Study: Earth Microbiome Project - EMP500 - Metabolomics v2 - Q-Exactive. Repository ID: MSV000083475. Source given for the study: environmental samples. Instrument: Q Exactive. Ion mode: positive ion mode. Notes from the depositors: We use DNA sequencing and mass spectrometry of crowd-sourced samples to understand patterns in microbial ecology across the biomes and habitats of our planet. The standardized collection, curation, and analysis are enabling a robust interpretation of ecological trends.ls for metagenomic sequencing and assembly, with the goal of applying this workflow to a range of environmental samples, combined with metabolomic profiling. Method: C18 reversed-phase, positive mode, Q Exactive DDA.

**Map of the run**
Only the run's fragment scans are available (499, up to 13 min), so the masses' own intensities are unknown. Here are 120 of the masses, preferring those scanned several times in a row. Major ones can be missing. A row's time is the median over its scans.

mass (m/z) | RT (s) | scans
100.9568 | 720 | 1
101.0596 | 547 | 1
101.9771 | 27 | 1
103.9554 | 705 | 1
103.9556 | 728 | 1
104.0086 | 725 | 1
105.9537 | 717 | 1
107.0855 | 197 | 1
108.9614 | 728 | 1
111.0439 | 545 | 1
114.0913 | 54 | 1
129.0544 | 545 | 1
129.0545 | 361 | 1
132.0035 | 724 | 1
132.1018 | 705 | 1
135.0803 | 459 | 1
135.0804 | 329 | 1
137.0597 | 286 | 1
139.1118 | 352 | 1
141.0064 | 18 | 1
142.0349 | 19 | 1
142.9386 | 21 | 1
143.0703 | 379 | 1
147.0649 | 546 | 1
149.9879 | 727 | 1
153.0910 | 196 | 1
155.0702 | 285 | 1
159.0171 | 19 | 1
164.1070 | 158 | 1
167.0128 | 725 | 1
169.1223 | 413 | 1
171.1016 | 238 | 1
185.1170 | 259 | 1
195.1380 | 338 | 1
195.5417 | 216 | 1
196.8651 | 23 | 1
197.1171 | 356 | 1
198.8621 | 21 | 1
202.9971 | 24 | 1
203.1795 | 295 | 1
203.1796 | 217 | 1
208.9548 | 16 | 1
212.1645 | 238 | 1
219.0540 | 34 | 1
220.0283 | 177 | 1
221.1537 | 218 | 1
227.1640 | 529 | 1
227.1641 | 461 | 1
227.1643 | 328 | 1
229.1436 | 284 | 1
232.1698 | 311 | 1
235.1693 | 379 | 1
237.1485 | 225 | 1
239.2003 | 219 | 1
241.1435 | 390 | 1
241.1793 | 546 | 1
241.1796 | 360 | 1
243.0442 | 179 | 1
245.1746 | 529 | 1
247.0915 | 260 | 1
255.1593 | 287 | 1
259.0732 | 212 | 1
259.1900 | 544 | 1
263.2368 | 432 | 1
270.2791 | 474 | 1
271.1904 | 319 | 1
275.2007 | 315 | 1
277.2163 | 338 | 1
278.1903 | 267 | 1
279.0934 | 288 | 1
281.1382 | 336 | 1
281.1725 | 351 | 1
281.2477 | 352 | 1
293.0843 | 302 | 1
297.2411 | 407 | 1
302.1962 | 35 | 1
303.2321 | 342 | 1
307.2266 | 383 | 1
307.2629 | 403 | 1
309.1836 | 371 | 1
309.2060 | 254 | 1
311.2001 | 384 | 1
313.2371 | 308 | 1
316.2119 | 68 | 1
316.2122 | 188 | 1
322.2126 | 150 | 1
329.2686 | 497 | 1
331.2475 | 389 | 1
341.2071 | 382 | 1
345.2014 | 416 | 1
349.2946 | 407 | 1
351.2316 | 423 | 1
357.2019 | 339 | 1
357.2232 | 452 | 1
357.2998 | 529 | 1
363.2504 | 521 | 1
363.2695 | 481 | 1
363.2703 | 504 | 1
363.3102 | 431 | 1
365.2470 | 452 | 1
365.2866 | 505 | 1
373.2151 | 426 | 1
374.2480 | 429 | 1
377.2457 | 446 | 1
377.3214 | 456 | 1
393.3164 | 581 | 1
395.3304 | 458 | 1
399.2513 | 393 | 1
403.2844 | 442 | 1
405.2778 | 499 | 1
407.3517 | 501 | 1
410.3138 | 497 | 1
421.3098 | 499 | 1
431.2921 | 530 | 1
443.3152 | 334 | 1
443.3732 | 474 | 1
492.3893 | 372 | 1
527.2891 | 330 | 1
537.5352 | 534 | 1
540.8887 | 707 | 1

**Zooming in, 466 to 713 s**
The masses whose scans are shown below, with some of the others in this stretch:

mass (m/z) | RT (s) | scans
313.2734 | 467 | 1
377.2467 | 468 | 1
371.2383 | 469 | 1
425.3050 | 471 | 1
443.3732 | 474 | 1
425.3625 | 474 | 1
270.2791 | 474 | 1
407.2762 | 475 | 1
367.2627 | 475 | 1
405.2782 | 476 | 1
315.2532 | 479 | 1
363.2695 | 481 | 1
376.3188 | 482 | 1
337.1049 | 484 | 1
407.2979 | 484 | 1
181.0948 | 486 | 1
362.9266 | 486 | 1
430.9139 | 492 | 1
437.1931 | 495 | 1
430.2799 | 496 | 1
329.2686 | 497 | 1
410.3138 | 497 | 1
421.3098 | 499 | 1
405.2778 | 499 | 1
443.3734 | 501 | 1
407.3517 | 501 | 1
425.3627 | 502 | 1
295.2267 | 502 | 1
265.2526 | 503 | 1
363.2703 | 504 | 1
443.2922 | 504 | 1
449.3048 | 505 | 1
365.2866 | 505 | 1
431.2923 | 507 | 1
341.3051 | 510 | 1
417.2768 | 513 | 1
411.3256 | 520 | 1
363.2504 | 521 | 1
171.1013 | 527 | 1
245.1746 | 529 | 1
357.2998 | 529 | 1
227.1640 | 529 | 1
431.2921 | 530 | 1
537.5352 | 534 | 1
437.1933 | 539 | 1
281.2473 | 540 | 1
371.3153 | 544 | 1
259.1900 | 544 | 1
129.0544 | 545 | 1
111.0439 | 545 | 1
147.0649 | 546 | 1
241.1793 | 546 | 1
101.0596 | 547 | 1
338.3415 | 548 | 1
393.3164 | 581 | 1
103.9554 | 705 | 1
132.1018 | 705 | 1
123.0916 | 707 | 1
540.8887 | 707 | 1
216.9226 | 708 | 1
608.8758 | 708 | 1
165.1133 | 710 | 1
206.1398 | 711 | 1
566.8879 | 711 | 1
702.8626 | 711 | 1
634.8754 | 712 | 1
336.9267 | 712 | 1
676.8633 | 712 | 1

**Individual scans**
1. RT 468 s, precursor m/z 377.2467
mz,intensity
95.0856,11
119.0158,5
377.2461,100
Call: Best ion formula, uncertain: C24H34NaO2+. This ion alone may not settle the call.
Peak assignments:
95.0856 C7H11+
377.2461 C24H34NaO2+ precursor

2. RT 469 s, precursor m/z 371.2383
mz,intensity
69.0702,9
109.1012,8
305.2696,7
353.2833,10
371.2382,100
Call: Best ion formula, uncertain: C27H31O+. This scan alone may not settle the call.

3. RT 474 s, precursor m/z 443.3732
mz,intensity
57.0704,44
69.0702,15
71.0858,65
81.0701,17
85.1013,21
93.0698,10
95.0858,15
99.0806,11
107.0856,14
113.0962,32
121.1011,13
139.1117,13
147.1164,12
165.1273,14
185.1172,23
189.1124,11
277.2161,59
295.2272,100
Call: Best ion formula, uncertain: C26H51O5+. This ion alone may not settle the call.
Peak assignments:
57.0704 C4H9+
69.0702 C5H9+
71.0858 C5H11+
81.0701 C6H9+
85.1013 C6H13+
93.0698 C7H9+
95.0858 C7H11+
99.0806 C6H11O+
107.0856 C8H11+
113.0962 C7H13O+
121.1011 C9H13+
139.1117 C9H15O+
147.1164 C11H15+
165.1273 C11H17O+
185.1172 C10H17O3+
189.1124 C9H17O4+

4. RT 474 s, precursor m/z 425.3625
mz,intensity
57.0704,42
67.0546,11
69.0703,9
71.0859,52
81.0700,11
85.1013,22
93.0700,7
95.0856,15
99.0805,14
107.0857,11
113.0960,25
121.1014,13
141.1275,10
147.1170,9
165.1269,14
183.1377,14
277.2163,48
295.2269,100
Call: C26H49O4+; most likely C26H48O4 as [M+H]+. No structure assigned.
Peak assignments:
57.0704 C4H9+
67.0546 C5H7+
69.0703 C5H9+
71.0859 C5H11+
81.0700 C6H9+
85.1013 C6H13+
93.0700 C7H9+
95.0856 C7H11+
99.0805 C6H11O+
107.0857 C8H11+
113.0960 C7H13O+
121.1014 C9H13+
141.1275 C9H17O+
147.1170 C11H15+
165.1269 C11H17O+
183.1377 C11H19O2+
295.2269 C18H31O3+

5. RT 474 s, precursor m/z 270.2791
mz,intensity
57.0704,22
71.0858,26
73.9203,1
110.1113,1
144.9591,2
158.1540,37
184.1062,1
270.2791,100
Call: C17H36NO+; most likely C17H35NO as [M+H]+. No structure assigned.
Candidates for C17H35NO [M+H]+, with the chance of each:
N,N-bis(2-ethylhexyl)formamide, CCCCC(CC)CN(C=O)CC(CC)CCCC, p=28%
N,N-dioctylformamide, CCCCCCCCN(C=O)CCCCCCCC, p=6%
N-octylnonanamide, CCCCCCCCNC(=O)CCCCCCCC, p=4%
something else, p=62%
Peak assignments:
57.0704 C4H9+
71.0858 C5H11+
158.1540 C9H20NO+
270.2791 C17H36NO+ precursor

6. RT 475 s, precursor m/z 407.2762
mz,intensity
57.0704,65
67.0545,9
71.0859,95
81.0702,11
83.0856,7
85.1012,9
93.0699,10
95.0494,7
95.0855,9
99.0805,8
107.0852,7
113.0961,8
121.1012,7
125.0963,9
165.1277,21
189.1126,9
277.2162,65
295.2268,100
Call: Fragments with one fitting formula: 165.1277 C11H17O+, 125.0963 C8H13O+, 121.1012 C9H13+, 113.0961 C7H13O+, 107.0852 C8H11+, 99.0805 C6H11O+, 95.0855 C7H11+, 95.0494 C6H7O+, 93.0699 C7H9+, 85.1012 C6H13+, 83.0856 C6H11+, 81.0702 C6H9+, 71.0859 C5H11+, 67.0545 C5H7+, 57.0704 C4H9+. Formula candidates: C19H39N2O7+ 0.14.

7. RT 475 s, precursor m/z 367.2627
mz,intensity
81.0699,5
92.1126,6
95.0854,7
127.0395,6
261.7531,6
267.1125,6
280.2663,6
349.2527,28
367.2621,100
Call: Best ion formula, uncertain: C25H35O2+.
Candidates, with the chance of each:
Bipolaricin G, CC(=CC1CC(C)C2(CCC3(C)CC4C(C)=CC(=O)C4C(C)=CCC32)O1)CO as [M+H-H2O]+, p=16%
6-epiophiobolin I, CC(C)=CC1CC(C)C2(CCC3(C)CC4C(C)=CC(=O)C4C(CO)=CCC32)O1 as [M+H-H2O]+, p=8%
CCC12CCC3C4CCC(=O)C(C)=C4C4CC4C3C1C1CC1C21CCCO1 as [M+H]+, p=6%
something else, p=70%
Peak assignments:
81.0699 C6H9+
95.0854 C7H11+
349.2527 C25H33O+
367.2621 C25H35O2+ precursor

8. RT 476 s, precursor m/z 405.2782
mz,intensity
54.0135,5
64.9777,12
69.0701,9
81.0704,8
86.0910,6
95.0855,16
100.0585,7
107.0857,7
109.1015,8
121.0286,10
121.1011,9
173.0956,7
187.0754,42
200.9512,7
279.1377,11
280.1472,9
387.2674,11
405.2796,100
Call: The ion is best explained as C28H37O2+.
Peak assignments:
69.0701 C5H9+
81.0704 C6H9+
95.0855 C7H11+
107.0857 C8H11+
109.1015 C8H13+
121.0286 C7H5O2+
121.1011 C9H13+
173.0956 C12H13O+
187.0754 C12H11O2+
279.1377 C19H19O2+
387.2674 C28H35O+
405.2796 C28H37O2+ precursor

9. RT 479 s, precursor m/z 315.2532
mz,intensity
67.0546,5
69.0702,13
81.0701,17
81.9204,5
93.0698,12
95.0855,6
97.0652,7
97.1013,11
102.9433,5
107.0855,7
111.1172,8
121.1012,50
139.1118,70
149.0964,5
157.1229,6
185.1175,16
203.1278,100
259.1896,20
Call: Level 2: Dibutyl sebacate | C18H34O4 | [M+H]+ | C(CCC)OC(=O)CCCCCCCCC(=O)OCCCC Isomers are not excluded. Class: Lipids and lipid-like molecules > Fatty Acyls.
Peak assignments:
67.0546 C5H7+
69.0702 C5H9+
81.0701 C6H9+
93.0698 C7H9+
95.0855 C7H11+
97.0652 C6H9O+
97.1013 C7H13+
107.0855 C8H11+
111.1172 C8H15+
121.1012 C9H13+
139.1118 C9H15O+
149.0964 C10H13O+
157.1229 C9H17O2+ from *CCCCC(=O)OCCCC
185.1175 C10H17O3+
203.1278 C10H19O4+
259.1896 C14H27O4+ from *OC(=O)CCCCCCCCC(=O)OCCCC

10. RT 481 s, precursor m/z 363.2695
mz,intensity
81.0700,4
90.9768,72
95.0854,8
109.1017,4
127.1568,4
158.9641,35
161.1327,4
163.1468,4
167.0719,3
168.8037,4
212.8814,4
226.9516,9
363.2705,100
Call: Fragments with one fitting formula: 161.1327 C12H17+, 109.1017 C8H13+, 95.0854 C7H11+, 81.0700 C6H9+.

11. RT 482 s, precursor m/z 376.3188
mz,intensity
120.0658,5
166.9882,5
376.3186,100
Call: Composition C22H43NNaO2+; not identified further. This ion alone may not settle the call.

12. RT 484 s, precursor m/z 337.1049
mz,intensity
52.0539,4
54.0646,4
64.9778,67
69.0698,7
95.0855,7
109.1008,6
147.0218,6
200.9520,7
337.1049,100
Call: Fragments with one fitting formula: 109.1008 C8H13+, 95.0855 C7H11+, 69.0698 C5H9+.

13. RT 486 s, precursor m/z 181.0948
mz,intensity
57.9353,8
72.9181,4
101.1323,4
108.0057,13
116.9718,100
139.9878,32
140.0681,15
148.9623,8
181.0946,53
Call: Best ion formula, uncertain: C7H14N2NaO2+. Some main peaks are unassigned, so the spectrum may be mixed.

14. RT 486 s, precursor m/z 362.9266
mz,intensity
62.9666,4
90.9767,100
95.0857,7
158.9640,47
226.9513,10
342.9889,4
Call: Reads as salt cluster ion.

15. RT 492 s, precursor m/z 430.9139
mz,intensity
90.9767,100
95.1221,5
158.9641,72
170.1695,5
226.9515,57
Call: Reads as salt cluster ion.

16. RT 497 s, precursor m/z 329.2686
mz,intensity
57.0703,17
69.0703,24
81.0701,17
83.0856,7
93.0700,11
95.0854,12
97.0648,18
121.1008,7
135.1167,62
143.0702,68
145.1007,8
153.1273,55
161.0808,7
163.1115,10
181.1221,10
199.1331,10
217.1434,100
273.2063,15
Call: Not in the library, but it fragments like Dibutyl sebacate (CCCCOC(=O)CCCCCCCCC(=O)OCCCC) offset by +14.0157 = +CH2. That gives C19H36O4 ([M+H]+). The link is tentative.
Peak assignments:
57.0703 C4H9+
69.0703 C5H9+
81.0701 C6H9+
83.0856 C6H11+
93.0700 C7H9+
95.0854 C7H11+
97.0648 C6H9O+
121.1008 C9H13+
135.1167 C10H15+
145.1007 C11H13+
153.1273 C10H17O+
163.1115 C11H15O+
199.1331 C11H19O3+
217.1434 C11H21O4+
273.2063 C15H29O4+

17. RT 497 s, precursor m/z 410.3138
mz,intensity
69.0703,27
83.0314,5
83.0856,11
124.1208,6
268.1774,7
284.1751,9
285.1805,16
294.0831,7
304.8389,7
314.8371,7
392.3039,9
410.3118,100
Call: Losses from the precursor: H2O to 392.3039. Fragments with one fitting formula: 83.0856 C6H11+, 69.0703 C5H9+. Formula candidates: C24H41N3NaO+ 0.10.

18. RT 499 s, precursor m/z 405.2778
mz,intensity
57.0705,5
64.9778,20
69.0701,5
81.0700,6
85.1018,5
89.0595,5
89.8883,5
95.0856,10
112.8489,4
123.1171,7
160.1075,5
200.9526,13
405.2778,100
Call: Best ion formula, uncertain: C26H38NaO2+. This ion alone may not settle the call.

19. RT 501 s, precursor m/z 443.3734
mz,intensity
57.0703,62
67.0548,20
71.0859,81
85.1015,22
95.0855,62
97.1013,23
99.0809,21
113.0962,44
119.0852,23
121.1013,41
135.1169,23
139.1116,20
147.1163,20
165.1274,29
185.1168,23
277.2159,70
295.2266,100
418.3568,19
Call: Formula candidates: C26H51O5+ 0.71. Top candidate: [M+H]+ of C26H50O5. If C26H51O5+: assigned ions: 185.1168 C10H17O3+, 165.1274 C11H17O+, 147.1163 C11H15+, 139.1116 C9H15O+, 135.1169 C10H15+, 121.1013 C9H13+, 119.0852 C9H11+, 113.0962 C7H13O+, 99.0809 C6H11O+, 97.1013 C7H13+, 95.0855 C7H11+, 85.1015 C6H13+, 71.0859 C5H11+, 67.0548 C5H7+, 57.0703 C4H9+.

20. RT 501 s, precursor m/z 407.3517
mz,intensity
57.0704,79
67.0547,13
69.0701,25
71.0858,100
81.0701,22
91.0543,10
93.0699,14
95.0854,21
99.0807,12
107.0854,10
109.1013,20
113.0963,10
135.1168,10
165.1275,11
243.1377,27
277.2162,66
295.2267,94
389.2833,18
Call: Composition C26H47O3+; not identified further.
Candidates for C26H46O3 [M+H]+, with the chance of each:
2-ethylhexyl 9-(5-pentylfuran-2-yl)nonanoate, CCCCCc1ccc(CCCCCCCCC(=O)OCC(CC)CCCC)o1, p=10%
2-ethylhexyl 8-(5-hexylfuran-2-yl)octanoate, CCCCCCc1ccc(CCCCCCCC(=O)OCC(CC)CCCC)o1, p=9%
something else, p=81%
Peak assignments:
57.0704 C4H9+
67.0547 C5H7+
69.0701 C5H9+
71.0858 C5H11+
81.0701 C6H9+
91.0543 C7H7+
93.0699 C7H9+
95.0854 C7H11+
99.0807 C6H11O+
107.0854 C8H11+
109.1013 C8H13+
113.0963 C7H13O+
135.1168 C10H15+
165.1275 C11H17O+
277.2162 C18H29O2+
295.2267 C18H31O3+

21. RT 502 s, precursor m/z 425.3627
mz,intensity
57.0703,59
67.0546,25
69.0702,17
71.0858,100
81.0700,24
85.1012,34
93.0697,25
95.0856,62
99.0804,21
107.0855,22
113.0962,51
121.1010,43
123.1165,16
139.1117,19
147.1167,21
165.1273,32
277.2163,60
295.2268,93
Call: Best ion formula, uncertain: C26H49O4+. This ion alone may not settle the call.
Peak assignments:
57.0703 C4H9+
67.0546 C5H7+
69.0702 C5H9+
71.0858 C5H11+
81.0700 C6H9+
85.1012 C6H13+
93.0697 C7H9+
95.0856 C7H11+
99.0804 C6H11O+
107.0855 C8H11+
113.0962 C7H13O+
121.1010 C9H13+
123.1165 C9H15+
139.1117 C9H15O+
147.1167 C11H15+
165.1273 C11H17O+
295.2268 C18H31O3+

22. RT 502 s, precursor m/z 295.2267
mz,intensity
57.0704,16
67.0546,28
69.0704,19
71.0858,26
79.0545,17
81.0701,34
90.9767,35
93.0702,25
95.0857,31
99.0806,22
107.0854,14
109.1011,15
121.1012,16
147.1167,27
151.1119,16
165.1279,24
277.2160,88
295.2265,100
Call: Composition C18H31O3+; not identified further.
Peak assignments:
57.0704 C4H9+
67.0546 C5H7+
69.0704 C5H9+
71.0858 C5H11+
79.0545 C6H7+
81.0701 C6H9+
93.0702 C7H9+
95.0857 C7H11+
99.0806 C6H11O+
107.0854 C8H11+
109.1011 C8H13+
121.1012 C9H13+
147.1167 C11H15+
151.1119 C10H15O+
165.1279 C11H17O+
277.2160 C18H29O2+
295.2265 C18H31O3+ precursor

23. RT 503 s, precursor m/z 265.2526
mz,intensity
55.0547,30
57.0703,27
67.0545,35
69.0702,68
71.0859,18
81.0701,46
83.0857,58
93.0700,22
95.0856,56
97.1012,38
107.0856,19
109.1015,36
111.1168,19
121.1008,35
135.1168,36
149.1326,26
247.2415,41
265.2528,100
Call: C18H34O2, seen as [M+H-H2O]+: FA 18:1. Class: fatty acid.
Peak assignments:
55.0547 C4H7+
57.0703 C4H9+
67.0545 C5H7+
69.0702 C5H9+
71.0859 C5H11+
81.0701 C6H9+
83.0857 C6H11+
93.0700 C7H9+
95.0856 C7H11+
97.1012 C7H13+
107.0856 C8H11+
109.1015 C8H13+
111.1168 C8H15+
121.1008 C9H13+
135.1168 C10H15+
149.1326 C11H17+
247.2415 C18H31+
265.2528 C18H33O+ precursor

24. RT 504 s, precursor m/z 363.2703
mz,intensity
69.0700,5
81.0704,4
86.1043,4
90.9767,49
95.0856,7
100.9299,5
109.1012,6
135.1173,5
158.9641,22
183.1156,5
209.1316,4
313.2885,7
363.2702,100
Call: Fragments with one fitting formula: 135.1173 C10H15+, 109.1012 C8H13+, 95.0856 C7H11+, 81.0704 C6H9+, 69.0700 C5H9+.

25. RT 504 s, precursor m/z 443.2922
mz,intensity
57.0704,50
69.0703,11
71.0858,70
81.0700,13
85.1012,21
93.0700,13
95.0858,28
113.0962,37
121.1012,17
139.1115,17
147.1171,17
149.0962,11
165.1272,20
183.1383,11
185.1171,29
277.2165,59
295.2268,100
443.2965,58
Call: Fragments with one fitting formula: 165.1272 C11H17O+, 149.0962 C10H13O+, 147.1171 C11H15+, 139.1115 C9H15O+, 121.1012 C9H13+, 113.0962 C7H13O+, 95.0858 C7H11+, 93.0700 C7H9+, 85.1012 C6H13+, 81.0700 C6H9+, 71.0858 C5H11+, 69.0703 C5H9+, 57.0704 C4H9+. Formula candidates: C24H44O5P+ 0.28.

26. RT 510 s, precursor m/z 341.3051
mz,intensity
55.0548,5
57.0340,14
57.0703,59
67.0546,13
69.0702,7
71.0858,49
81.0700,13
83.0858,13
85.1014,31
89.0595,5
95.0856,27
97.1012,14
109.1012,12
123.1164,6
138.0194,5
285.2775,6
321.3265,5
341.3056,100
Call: Composition C21H41O3+; not identified further. Class: Glycerolipids.
Peak assignments:
55.0548 C4H7+
57.0340 C3H5O+
57.0703 C4H9+
67.0546 C5H7+
69.0702 C5H9+
71.0858 C5H11+
81.0700 C6H9+
83.0858 C6H11+
85.1014 C6H13+
95.0856 C7H11+
97.1012 C7H13+
109.1012 C8H13+
123.1164 C9H15+
341.3056 C21H41O3+ precursor

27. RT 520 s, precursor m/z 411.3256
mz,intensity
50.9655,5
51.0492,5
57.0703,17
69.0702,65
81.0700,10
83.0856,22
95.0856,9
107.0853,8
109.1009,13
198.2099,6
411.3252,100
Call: Composition C28H43O2+; not identified further. Class: Steroids and steroid derivatives.
Peak assignments:
57.0703 C4H9+
69.0702 C5H9+
81.0700 C6H9+
83.0856 C6H11+
95.0856 C7H11+
107.0853 C8H11+
109.1009 C8H13+
411.3252 C28H43O2+ precursor

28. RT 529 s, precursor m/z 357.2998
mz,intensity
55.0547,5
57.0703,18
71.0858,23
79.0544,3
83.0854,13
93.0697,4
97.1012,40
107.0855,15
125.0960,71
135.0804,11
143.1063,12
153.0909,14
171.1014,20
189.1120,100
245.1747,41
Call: C21H41O4+; most likely C21H40O4 as [M+H]+. No structure assigned. Class: Fatty Acyls.
Peak assignments:
55.0547 C4H7+
57.0703 C4H9+
71.0858 C5H11+
83.0854 C6H11+
93.0697 C7H9+
97.1012 C7H13+
107.0855 C8H11+
125.0960 C8H13O+
135.0804 C9H11O+
143.1063 C8H15O2+
153.0909 C9H13O2+
171.1014 C9H15O3+
189.1120 C9H17O4+
245.1747 C13H25O4+

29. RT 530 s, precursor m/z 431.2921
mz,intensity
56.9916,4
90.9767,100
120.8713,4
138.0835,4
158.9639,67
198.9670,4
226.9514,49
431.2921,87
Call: Composition C28H40NaO2+; not identified further. This ion alone may not settle the call. Some main peaks are unassigned, so the spectrum may be mixed.

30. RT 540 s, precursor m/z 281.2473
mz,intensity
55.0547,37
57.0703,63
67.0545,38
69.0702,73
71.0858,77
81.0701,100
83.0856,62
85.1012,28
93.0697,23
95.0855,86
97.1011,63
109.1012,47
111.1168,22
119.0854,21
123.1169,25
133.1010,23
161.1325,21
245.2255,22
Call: Composition C18H33O2+; not identified further. Class: Fatty Acyls.
Peak assignments:
55.0547 C4H7+
57.0703 C4H9+
67.0545 C5H7+
69.0702 C5H9+
71.0858 C5H11+
81.0701 C6H9+
83.0856 C6H11+
85.1012 C6H13+
93.0697 C7H9+
95.0855 C7H11+
97.1011 C7H13+
109.1012 C8H13+
111.1168 C8H15+
119.0854 C9H11+
123.1169 C9H15+
133.1010 C10H13+
245.2255 C18H29+

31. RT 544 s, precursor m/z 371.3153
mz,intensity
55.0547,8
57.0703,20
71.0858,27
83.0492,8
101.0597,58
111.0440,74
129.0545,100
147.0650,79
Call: C22H42O4, seen as [M+H]+. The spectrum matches Di(2-ethylhexyl) adipate, CCCCC(CC)COC(=O)CCCCC(=O)OCC(CC)CCCC (MSI level 2). Belongs to Lipids and lipid-like molecules > Fatty Acyls.
Peak assignments:
55.0547 C4H7+
57.0703 C4H9+ from *CCCC
71.0858 C5H11+
83.0492 C5H7O+
101.0597 C5H9O2+
111.0440 C6H7O2+
129.0545 C6H9O3+
147.0650 C6H11O4+

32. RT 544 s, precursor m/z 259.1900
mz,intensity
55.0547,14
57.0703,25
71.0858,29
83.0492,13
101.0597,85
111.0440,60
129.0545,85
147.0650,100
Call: Likely Mono(2-ethylhexyl) adipate, CCCCC(CC)COC(=O)CCCCC(=O)O or a close isomer (C14H26O4, [M+H]+). Class: Fatty Acyls.
Candidates for C14H26O4 [M+H]+, with the chance of each:
Mono(2-ethylhexyl) adipate, CCCCC(CC)COC(=O)CCCCC(=O)O, p=40%
Diisobutyl adipate, CC(C)COC(=O)CCCCC(=O)OCC(C)C, p=4%
something else, p=56%
Peak assignments:
55.0547 C4H7+
57.0703 C4H9+
71.0858 C5H11+
83.0492 C5H7O+
101.0597 C5H9O2+
111.0440 C6H7O2+
129.0545 C6H9O3+
147.0650 C6H11O4+

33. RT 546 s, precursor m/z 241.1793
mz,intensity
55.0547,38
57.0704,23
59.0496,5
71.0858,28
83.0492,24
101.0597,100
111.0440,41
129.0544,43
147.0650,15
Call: Elutes with scan 32, and the two masses fit one molecule, C14H26O4, as [M+H]+ there and [M+H-H2O]+ here. The ion is then C14H25O3+.
Candidates for C14H26O4 [M+H-H2O]+, with the chance of each:
Mono(2-ethylhexyl) adipate, CCCCC(CC)COC(=O)CCCCC(=O)O, p=10%
something else, p=90%
Peak assignments:
55.0547 C4H7+
57.0704 C4H9+
59.0496 C3H7O+
71.0858 C5H11+
83.0492 C5H7O+
101.0597 C5H9O2+
111.0440 C6H7O2+
129.0544 C6H9O3+

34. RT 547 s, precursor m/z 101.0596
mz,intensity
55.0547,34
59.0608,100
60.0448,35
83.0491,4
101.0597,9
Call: Composition C5H9O2+; not identified further. Possibly formed in the source. Some main peaks are unassigned, so the spectrum may be mixed.

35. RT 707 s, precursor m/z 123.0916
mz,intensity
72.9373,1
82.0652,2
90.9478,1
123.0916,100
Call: Composition C7H11N2+; not identified further.
Peak assignments:
82.0652 C5H8N+
123.0916 C7H11N2+ precursor

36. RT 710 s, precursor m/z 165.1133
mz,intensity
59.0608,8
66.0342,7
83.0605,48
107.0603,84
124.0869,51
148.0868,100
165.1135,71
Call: Composition C8H13N4+; not identified further.
Peak assignments:
59.0608 C2H7N2+
66.0342 C4H4N+
83.0605 C4H7N2+
107.0603 C6H7N2+
124.0869 C6H10N3+
148.0868 C8H10N3+
165.1135 C8H13N4+ precursor

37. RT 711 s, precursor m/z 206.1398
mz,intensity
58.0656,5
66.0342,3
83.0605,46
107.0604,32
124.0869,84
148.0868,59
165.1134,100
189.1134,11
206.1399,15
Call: Composition C10H16N5+; not identified further.
Peak assignments:
58.0656 C3H8N+
83.0605 C4H7N2+
107.0604 C6H7N2+
124.0869 C6H10N3+
148.0868 C8H10N3+
165.1134 C8H13N4+
189.1134 C10H13N4+
206.1399 C10H16N5+ precursor

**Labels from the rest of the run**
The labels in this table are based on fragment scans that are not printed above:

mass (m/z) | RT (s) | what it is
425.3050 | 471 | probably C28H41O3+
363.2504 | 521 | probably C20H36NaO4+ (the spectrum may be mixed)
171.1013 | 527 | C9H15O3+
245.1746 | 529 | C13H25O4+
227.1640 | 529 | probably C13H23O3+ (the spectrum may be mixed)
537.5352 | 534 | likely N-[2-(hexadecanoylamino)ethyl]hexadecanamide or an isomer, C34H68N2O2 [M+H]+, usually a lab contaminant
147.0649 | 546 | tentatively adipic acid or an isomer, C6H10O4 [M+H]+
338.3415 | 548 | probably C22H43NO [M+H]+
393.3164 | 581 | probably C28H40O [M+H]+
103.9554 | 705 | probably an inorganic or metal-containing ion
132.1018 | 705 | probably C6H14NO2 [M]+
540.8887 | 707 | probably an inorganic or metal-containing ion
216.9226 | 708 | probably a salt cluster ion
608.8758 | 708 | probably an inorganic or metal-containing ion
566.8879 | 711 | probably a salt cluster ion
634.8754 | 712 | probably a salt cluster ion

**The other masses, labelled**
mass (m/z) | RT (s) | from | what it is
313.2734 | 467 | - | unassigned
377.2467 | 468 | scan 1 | tentatively C24H34NaO2+
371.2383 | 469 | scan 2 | tentatively C27H31O+
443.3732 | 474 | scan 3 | tentatively C26H51O5+
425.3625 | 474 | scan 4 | probably C26H48O4 [M+H]+
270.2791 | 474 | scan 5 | probably C17H35NO [M+H]+
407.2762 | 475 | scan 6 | unassigned
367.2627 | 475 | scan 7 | tentatively C25H35O2+
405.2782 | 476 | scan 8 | C28H37O2+
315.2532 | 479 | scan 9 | putatively Dibutyl sebacate, C18H34O4 [M+H]+, usually a lab contaminant
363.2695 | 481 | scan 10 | unassigned
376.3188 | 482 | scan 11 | probably C22H43NNaO2+
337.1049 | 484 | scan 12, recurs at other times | unassigned (perhaps background, or a peak's tail)
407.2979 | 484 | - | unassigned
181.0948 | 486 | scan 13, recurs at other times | tentatively C7H14N2NaO2+ (the spectrum may be mixed) (perhaps background, or a peak's tail)
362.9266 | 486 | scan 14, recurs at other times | probably a salt cluster ion (perhaps background, or a peak's tail)
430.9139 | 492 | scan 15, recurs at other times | probably a salt cluster ion (perhaps background, or a peak's tail)
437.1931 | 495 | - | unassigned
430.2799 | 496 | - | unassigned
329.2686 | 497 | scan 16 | probably C19H36O4 [M+H]+
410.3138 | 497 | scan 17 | unassigned
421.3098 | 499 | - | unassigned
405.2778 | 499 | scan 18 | tentatively C26H38NaO2+
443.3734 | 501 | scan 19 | unassigned
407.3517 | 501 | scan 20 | C26H47O3+
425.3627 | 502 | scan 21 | tentatively C26H49O4+
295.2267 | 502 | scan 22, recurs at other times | C18H31O3+ (perhaps background, or a peak's tail)
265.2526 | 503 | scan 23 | putatively FA 18:1, C18H34O2 [M+H-H2O]+
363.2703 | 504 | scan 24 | unassigned
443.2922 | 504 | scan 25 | unassigned
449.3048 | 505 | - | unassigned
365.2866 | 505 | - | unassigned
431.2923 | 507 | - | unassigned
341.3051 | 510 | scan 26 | C21H41O3+
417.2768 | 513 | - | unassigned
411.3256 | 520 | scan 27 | C28H43O2+
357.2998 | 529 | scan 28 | probably C21H40O4 [M+H]+
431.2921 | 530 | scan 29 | probably C28H40NaO2+ (the spectrum may be mixed)
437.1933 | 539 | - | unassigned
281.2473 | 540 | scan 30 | C18H33O2+
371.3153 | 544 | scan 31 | putatively Di(2-ethylhexyl) adipate, C22H42O4 [M+H]+, usually a lab contaminant
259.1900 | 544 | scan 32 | likely Mono(2-ethylhexyl) adipate or an isomer, C14H26O4 [M+H]+, usually a lab contaminant
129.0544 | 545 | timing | probably [M+H-H2O]+ of the molecule that gives 147.0649 (tentatively adipic acid or an isomer)
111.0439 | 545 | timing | probably [M+H-2H2O]+ of the molecule that gives 147.0649 (tentatively adipic acid or an isomer)
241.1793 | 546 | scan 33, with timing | probably [M+H-H2O]+ of the molecule that gives 259.1900 (likely Mono(2-ethylhexyl) adipate or an isomer), usually a lab contaminant
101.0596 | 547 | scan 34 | probably C5H9O2+ (the spectrum may be mixed)
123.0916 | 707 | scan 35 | C7H11N2+
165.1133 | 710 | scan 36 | C8H13N4+
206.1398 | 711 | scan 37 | C10H16N5+
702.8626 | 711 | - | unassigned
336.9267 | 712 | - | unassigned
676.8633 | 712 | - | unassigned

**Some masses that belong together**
- At 544 s, 2 masses probably come from one molecule, likely Mono(2-ethylhexyl) adipate or an isomer (C14H26O4), usually a lab contaminant: 259.1900 [M+H]+ and 241.1793 [M+H-H2O]+.
- At 546 s, 3 masses probably come from one molecule, tentatively adipic acid or an isomer (C6H10O4): 147.0649 [M+H]+, 129.0544 [M+H-H2O]+ and 111.0439 [M+H-2H2O]+.